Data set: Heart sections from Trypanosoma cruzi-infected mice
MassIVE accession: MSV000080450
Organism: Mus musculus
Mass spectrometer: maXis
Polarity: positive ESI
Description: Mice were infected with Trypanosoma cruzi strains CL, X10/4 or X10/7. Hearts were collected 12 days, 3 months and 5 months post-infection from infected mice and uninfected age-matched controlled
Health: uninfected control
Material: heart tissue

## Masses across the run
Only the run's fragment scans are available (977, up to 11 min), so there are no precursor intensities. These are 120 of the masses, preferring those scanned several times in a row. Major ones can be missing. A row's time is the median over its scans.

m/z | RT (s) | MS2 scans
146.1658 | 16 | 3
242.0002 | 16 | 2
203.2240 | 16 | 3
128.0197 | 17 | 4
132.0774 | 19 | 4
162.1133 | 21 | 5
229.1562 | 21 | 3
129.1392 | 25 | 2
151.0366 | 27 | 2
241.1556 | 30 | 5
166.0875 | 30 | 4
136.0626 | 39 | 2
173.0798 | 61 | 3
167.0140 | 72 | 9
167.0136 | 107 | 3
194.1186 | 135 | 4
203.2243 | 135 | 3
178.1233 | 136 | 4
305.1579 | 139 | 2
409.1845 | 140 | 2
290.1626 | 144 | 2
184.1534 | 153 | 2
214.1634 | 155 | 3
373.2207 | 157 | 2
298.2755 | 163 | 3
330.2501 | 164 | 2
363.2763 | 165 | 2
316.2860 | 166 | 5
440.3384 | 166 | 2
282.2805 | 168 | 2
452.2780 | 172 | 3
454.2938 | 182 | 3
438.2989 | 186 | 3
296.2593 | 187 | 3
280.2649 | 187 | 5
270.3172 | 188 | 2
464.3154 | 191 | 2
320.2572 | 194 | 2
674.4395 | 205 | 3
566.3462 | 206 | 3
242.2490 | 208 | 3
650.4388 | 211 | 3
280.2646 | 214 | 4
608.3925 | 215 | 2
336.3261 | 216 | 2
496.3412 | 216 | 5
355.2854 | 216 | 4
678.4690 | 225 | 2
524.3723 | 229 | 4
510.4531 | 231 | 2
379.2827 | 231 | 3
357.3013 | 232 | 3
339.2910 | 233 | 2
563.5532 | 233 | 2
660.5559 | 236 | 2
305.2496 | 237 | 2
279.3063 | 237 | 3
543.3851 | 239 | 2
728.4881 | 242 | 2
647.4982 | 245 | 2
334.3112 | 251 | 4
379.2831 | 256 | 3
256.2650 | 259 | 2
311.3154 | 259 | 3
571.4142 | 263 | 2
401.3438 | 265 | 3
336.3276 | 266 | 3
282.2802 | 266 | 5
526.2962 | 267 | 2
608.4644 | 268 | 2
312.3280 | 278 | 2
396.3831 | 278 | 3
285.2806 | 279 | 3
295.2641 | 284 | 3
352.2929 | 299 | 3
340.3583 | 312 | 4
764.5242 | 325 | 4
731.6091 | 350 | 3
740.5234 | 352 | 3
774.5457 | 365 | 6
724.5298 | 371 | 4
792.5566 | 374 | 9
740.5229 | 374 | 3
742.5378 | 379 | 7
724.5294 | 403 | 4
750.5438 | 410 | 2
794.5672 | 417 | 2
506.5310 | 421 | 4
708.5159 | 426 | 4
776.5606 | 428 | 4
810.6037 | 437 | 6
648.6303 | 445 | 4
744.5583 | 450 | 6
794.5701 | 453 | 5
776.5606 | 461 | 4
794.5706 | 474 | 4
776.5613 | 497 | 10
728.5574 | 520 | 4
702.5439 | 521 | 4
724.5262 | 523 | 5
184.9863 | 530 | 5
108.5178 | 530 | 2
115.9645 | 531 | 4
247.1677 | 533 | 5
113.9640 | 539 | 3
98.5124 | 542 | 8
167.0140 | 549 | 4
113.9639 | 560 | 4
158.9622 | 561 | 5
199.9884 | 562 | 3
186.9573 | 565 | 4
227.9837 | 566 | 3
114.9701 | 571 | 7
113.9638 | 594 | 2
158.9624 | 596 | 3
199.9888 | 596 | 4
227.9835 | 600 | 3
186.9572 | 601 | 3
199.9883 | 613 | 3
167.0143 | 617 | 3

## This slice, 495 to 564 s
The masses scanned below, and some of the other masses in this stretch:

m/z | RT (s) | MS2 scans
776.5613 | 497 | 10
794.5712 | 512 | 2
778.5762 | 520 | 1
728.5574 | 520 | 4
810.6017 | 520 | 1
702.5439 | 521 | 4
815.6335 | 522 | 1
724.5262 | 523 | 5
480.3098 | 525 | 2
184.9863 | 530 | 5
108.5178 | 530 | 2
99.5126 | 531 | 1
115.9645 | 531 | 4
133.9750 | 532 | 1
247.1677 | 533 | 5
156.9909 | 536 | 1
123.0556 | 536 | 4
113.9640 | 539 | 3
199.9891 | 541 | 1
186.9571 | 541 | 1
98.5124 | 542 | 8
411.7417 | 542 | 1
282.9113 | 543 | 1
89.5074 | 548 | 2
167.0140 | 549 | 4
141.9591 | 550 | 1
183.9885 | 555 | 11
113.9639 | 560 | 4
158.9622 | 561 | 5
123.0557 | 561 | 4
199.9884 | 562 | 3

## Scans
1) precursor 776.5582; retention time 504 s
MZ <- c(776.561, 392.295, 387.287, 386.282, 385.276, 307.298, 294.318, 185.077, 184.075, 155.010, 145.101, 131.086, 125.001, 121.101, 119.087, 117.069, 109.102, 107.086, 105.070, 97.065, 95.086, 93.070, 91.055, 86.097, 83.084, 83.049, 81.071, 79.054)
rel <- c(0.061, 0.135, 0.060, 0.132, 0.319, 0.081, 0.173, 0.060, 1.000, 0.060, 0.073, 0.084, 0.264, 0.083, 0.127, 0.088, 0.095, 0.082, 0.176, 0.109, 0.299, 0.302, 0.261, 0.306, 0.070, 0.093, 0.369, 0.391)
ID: Best ion formula, uncertain: C45H79NO7P+. Class: Glycerophospholipids.
Peaks:
79.054 = C6H7+
81.071 = C6H9+
83.049 = C5H7O+
86.097 = C5H12N+
91.055 = C7H7+
93.070 = C7H9+
95.086 = C7H11+
97.065 = C6H9O+
105.070 = C8H9+
107.086 = C8H11+
109.102 = C8H13+
121.101 = C9H13+
131.086 = C10H11+
145.101 = C11H13+
155.010 = C3H8O5P+
307.298 = C21H39O+
385.276 = C25H37O3+
386.282 = C21H41NO3P+
776.561 = C45H79NO7P+ (precursor)

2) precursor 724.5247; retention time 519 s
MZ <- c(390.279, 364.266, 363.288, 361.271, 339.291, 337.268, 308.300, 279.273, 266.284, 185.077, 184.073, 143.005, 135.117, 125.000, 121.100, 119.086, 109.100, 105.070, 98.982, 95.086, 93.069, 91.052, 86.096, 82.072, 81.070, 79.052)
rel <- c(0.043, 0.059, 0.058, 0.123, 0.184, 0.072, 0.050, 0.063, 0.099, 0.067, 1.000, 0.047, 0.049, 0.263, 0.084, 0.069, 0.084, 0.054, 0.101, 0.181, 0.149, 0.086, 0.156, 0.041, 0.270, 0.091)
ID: Ion formula C39H76NNaO7P+; adduct and structure open. Class: Glycerophospholipids. Another ion of the same compound would help confirm this.
Peaks:
81.070 = C6H9+
95.086 = C7H11+
105.070 = C8H9+
119.086 = C9H11+
135.117 = C10H15+
266.284 = C18H36N+
339.291 = C21H39O3+
361.271 = C21H38NaO3+
364.266 = C25H34NO+

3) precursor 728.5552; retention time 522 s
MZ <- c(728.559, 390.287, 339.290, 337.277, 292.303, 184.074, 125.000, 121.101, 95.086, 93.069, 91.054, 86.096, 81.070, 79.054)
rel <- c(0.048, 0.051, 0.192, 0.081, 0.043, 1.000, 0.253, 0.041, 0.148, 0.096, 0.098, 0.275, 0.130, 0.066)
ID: C41H79NO7P+; most likely C41H78NO7P as [M+H]+. No structure assigned. Class: Glycerophospholipids.
Peaks:
79.054 = C6H7+
81.070 = C6H9+
86.096 = C5H12N+
91.054 = C7H7+
93.069 = C7H9+
95.086 = C7H11+
121.101 = C9H13+
339.290 = C21H39O3+
728.559 = C41H79NO7P+ (precursor)

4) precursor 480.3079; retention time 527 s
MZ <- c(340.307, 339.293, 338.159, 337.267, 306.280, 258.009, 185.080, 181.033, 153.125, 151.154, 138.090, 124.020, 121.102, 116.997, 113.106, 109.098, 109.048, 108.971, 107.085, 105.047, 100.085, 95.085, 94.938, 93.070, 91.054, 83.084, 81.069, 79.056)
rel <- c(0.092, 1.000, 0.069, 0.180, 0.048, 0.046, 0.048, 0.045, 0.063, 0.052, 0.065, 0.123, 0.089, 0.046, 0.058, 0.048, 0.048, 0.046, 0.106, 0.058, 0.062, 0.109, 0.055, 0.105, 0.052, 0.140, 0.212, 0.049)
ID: Ion formula C23H47NO7P+; adduct and structure open. Much of the strong signal is not assigned to this ion.

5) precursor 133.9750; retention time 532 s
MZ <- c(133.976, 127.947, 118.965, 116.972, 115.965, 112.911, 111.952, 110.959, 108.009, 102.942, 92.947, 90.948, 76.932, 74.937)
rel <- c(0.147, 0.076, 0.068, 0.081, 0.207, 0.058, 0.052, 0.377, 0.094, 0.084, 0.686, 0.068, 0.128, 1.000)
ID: Likely inorganic or metal-containing ion.

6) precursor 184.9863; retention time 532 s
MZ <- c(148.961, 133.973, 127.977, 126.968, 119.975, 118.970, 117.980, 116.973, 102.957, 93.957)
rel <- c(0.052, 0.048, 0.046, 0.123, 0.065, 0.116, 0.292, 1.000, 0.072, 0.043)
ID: Likely inorganic or metal-containing ion.

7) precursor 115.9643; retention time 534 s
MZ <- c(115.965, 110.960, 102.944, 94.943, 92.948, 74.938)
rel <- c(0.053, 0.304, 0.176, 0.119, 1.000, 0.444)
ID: Likely inorganic or metal-containing ion.

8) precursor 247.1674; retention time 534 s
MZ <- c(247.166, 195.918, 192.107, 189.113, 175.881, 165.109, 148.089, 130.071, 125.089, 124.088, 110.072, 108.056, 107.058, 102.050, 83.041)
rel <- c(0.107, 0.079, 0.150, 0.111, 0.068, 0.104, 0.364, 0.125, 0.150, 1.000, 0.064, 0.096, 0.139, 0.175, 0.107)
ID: Ion formula C12H19N6+; adduct and structure open. A better scan would help confirm this. Much of the strong signal is not assigned to this ion.

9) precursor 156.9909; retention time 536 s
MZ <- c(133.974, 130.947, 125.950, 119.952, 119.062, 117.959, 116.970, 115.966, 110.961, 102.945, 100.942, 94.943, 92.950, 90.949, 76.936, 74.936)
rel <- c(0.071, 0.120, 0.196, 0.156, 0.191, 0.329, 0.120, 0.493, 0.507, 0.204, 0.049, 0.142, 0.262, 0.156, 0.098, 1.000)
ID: Likely inorganic or metal-containing ion.

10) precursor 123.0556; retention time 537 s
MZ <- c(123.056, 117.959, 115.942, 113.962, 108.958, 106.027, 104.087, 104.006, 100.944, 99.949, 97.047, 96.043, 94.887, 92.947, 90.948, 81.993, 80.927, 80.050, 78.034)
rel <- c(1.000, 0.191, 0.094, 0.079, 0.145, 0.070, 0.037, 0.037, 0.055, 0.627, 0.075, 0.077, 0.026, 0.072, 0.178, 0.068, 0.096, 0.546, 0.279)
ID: Ion formula C6H7N2O+; adduct and structure open. A better scan would help confirm this.

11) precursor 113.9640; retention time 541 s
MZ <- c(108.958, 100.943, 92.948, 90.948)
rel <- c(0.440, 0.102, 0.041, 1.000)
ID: Likely inorganic or metal-containing ion.

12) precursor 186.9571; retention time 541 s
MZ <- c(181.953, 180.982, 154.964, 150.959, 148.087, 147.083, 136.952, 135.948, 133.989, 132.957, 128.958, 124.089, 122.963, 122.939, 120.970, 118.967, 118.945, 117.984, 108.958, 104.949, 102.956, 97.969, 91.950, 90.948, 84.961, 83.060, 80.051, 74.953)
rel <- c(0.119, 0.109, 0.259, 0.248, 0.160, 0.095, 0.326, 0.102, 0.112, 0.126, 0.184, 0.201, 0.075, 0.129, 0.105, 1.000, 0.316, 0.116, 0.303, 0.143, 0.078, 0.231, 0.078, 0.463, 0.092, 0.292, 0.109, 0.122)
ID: Likely inorganic or metal-containing ion.

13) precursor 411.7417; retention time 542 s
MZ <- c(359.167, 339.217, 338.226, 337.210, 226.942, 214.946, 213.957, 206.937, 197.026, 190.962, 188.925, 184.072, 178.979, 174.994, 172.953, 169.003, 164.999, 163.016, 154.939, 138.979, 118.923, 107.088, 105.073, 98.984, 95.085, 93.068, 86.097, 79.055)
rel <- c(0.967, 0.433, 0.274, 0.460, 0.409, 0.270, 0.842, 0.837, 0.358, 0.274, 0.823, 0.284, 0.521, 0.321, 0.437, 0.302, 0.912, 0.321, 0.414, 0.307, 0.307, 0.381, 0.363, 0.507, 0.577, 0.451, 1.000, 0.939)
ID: Low-mass fragments fit 95.085 C7H11+, 86.097 C5H12N+, 79.055 C6H7+.

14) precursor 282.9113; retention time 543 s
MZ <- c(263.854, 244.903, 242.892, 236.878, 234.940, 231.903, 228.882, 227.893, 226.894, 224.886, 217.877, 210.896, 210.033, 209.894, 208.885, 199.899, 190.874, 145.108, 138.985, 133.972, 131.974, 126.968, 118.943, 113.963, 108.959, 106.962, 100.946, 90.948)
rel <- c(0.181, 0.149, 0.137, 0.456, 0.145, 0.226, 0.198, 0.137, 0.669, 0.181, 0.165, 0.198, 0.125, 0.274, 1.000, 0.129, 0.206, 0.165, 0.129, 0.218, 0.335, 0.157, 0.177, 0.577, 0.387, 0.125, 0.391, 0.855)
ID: Likely inorganic or metal-containing ion.

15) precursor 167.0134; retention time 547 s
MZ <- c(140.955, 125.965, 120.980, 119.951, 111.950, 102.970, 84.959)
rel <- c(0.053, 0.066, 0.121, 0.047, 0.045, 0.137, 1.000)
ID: Reads as calcium adduct ion (CaC5H7N2O2+).

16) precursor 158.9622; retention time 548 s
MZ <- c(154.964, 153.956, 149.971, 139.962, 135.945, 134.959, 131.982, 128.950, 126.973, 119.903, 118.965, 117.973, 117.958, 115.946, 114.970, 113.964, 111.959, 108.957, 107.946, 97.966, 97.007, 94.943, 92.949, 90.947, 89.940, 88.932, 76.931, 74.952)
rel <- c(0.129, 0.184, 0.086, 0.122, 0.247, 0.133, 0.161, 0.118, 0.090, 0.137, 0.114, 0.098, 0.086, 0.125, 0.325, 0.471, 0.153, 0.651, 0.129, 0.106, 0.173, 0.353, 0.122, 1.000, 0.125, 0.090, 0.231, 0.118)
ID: Likely salt cluster ion.

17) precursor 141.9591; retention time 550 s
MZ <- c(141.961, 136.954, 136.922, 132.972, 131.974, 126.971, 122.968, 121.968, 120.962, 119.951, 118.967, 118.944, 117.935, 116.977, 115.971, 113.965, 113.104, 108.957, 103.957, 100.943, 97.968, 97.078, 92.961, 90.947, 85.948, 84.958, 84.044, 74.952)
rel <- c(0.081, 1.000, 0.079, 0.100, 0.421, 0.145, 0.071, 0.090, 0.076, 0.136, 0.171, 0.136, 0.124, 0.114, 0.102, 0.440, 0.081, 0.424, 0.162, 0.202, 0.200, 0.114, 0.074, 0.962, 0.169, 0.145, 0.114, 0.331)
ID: Likely inorganic or metal-containing ion.

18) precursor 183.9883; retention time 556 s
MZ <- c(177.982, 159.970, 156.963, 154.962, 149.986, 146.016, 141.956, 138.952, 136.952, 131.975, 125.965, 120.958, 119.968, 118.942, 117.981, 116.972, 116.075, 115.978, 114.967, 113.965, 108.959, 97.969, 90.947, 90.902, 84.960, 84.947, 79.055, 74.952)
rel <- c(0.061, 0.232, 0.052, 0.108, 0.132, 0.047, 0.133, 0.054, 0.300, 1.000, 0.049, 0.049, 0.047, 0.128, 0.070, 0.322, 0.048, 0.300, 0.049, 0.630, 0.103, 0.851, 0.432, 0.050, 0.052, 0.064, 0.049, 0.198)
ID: Likely inorganic or metal-containing ion.

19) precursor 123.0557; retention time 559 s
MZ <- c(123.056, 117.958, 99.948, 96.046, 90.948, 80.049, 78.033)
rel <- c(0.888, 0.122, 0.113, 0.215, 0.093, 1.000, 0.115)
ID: C6H7N2O+; most likely C6H6N2O as [M+H]+. No structure assigned. Class: Pyridines and derivatives. A better scan would help confirm this.
Peaks:
78.033 = C5H4N+ (CH3NO lost)
80.049 = C5H6N+ (HNCO lost)
123.056 = C6H7N2O+ (precursor)
Ranked candidates for C6H6N2O [M+H]+:
Nicotinamide, NC(=O)c1cccnc1: 0.35
Isonicotinamide, NC(=O)c1ccncc1: 0.19
other: 0.46

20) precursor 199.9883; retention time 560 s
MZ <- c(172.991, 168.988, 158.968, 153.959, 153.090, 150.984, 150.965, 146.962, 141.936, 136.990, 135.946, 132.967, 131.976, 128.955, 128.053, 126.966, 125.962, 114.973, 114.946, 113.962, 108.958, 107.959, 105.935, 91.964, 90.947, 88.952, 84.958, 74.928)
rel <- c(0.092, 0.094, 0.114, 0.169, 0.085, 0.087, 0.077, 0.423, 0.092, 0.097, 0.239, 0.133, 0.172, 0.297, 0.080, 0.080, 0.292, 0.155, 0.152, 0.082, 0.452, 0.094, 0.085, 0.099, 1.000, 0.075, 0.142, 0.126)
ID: Likely inorganic or metal-containing ion.

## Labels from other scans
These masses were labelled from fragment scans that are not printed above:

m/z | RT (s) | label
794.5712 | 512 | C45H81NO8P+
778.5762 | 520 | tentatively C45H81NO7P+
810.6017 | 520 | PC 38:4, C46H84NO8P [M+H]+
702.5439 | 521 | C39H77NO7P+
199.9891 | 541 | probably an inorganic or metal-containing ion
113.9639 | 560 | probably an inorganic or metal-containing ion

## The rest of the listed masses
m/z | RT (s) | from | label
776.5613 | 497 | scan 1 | tentatively C45H79NO7P+
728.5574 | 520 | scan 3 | probably C41H78NO7P [M+H]+
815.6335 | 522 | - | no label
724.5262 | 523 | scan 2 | probably C39H76NNaO7P+
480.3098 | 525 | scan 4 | probably C23H47NO7P+ (the spectrum may be mixed)
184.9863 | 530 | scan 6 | probably an inorganic or metal-containing ion
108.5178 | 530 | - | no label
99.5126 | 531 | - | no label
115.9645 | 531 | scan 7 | probably an inorganic or metal-containing ion
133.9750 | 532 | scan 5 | probably an inorganic or metal-containing ion
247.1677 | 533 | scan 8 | probably C12H19N6+ (the spectrum may be mixed)
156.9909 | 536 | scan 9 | probably an inorganic or metal-containing ion
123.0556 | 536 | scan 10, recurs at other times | probably C6H7N2O+ (perhaps background, or a peak's tail)
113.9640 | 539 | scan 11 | probably an inorganic or metal-containing ion
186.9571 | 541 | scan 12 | probably an inorganic or metal-containing ion
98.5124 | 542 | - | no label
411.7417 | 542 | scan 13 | no label
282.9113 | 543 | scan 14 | probably an inorganic or metal-containing ion
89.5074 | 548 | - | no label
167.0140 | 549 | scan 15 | probably a calcium adduct ion
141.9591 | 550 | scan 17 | probably an inorganic or metal-containing ion
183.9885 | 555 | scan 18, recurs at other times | probably an inorganic or metal-containing ion (perhaps background, or a peak's tail)
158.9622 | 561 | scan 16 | probably a salt cluster ion
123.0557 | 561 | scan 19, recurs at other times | probably C6H6N2O [M+H]+ (perhaps background, or a peak's tail)
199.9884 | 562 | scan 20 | probably an inorganic or metal-containing ion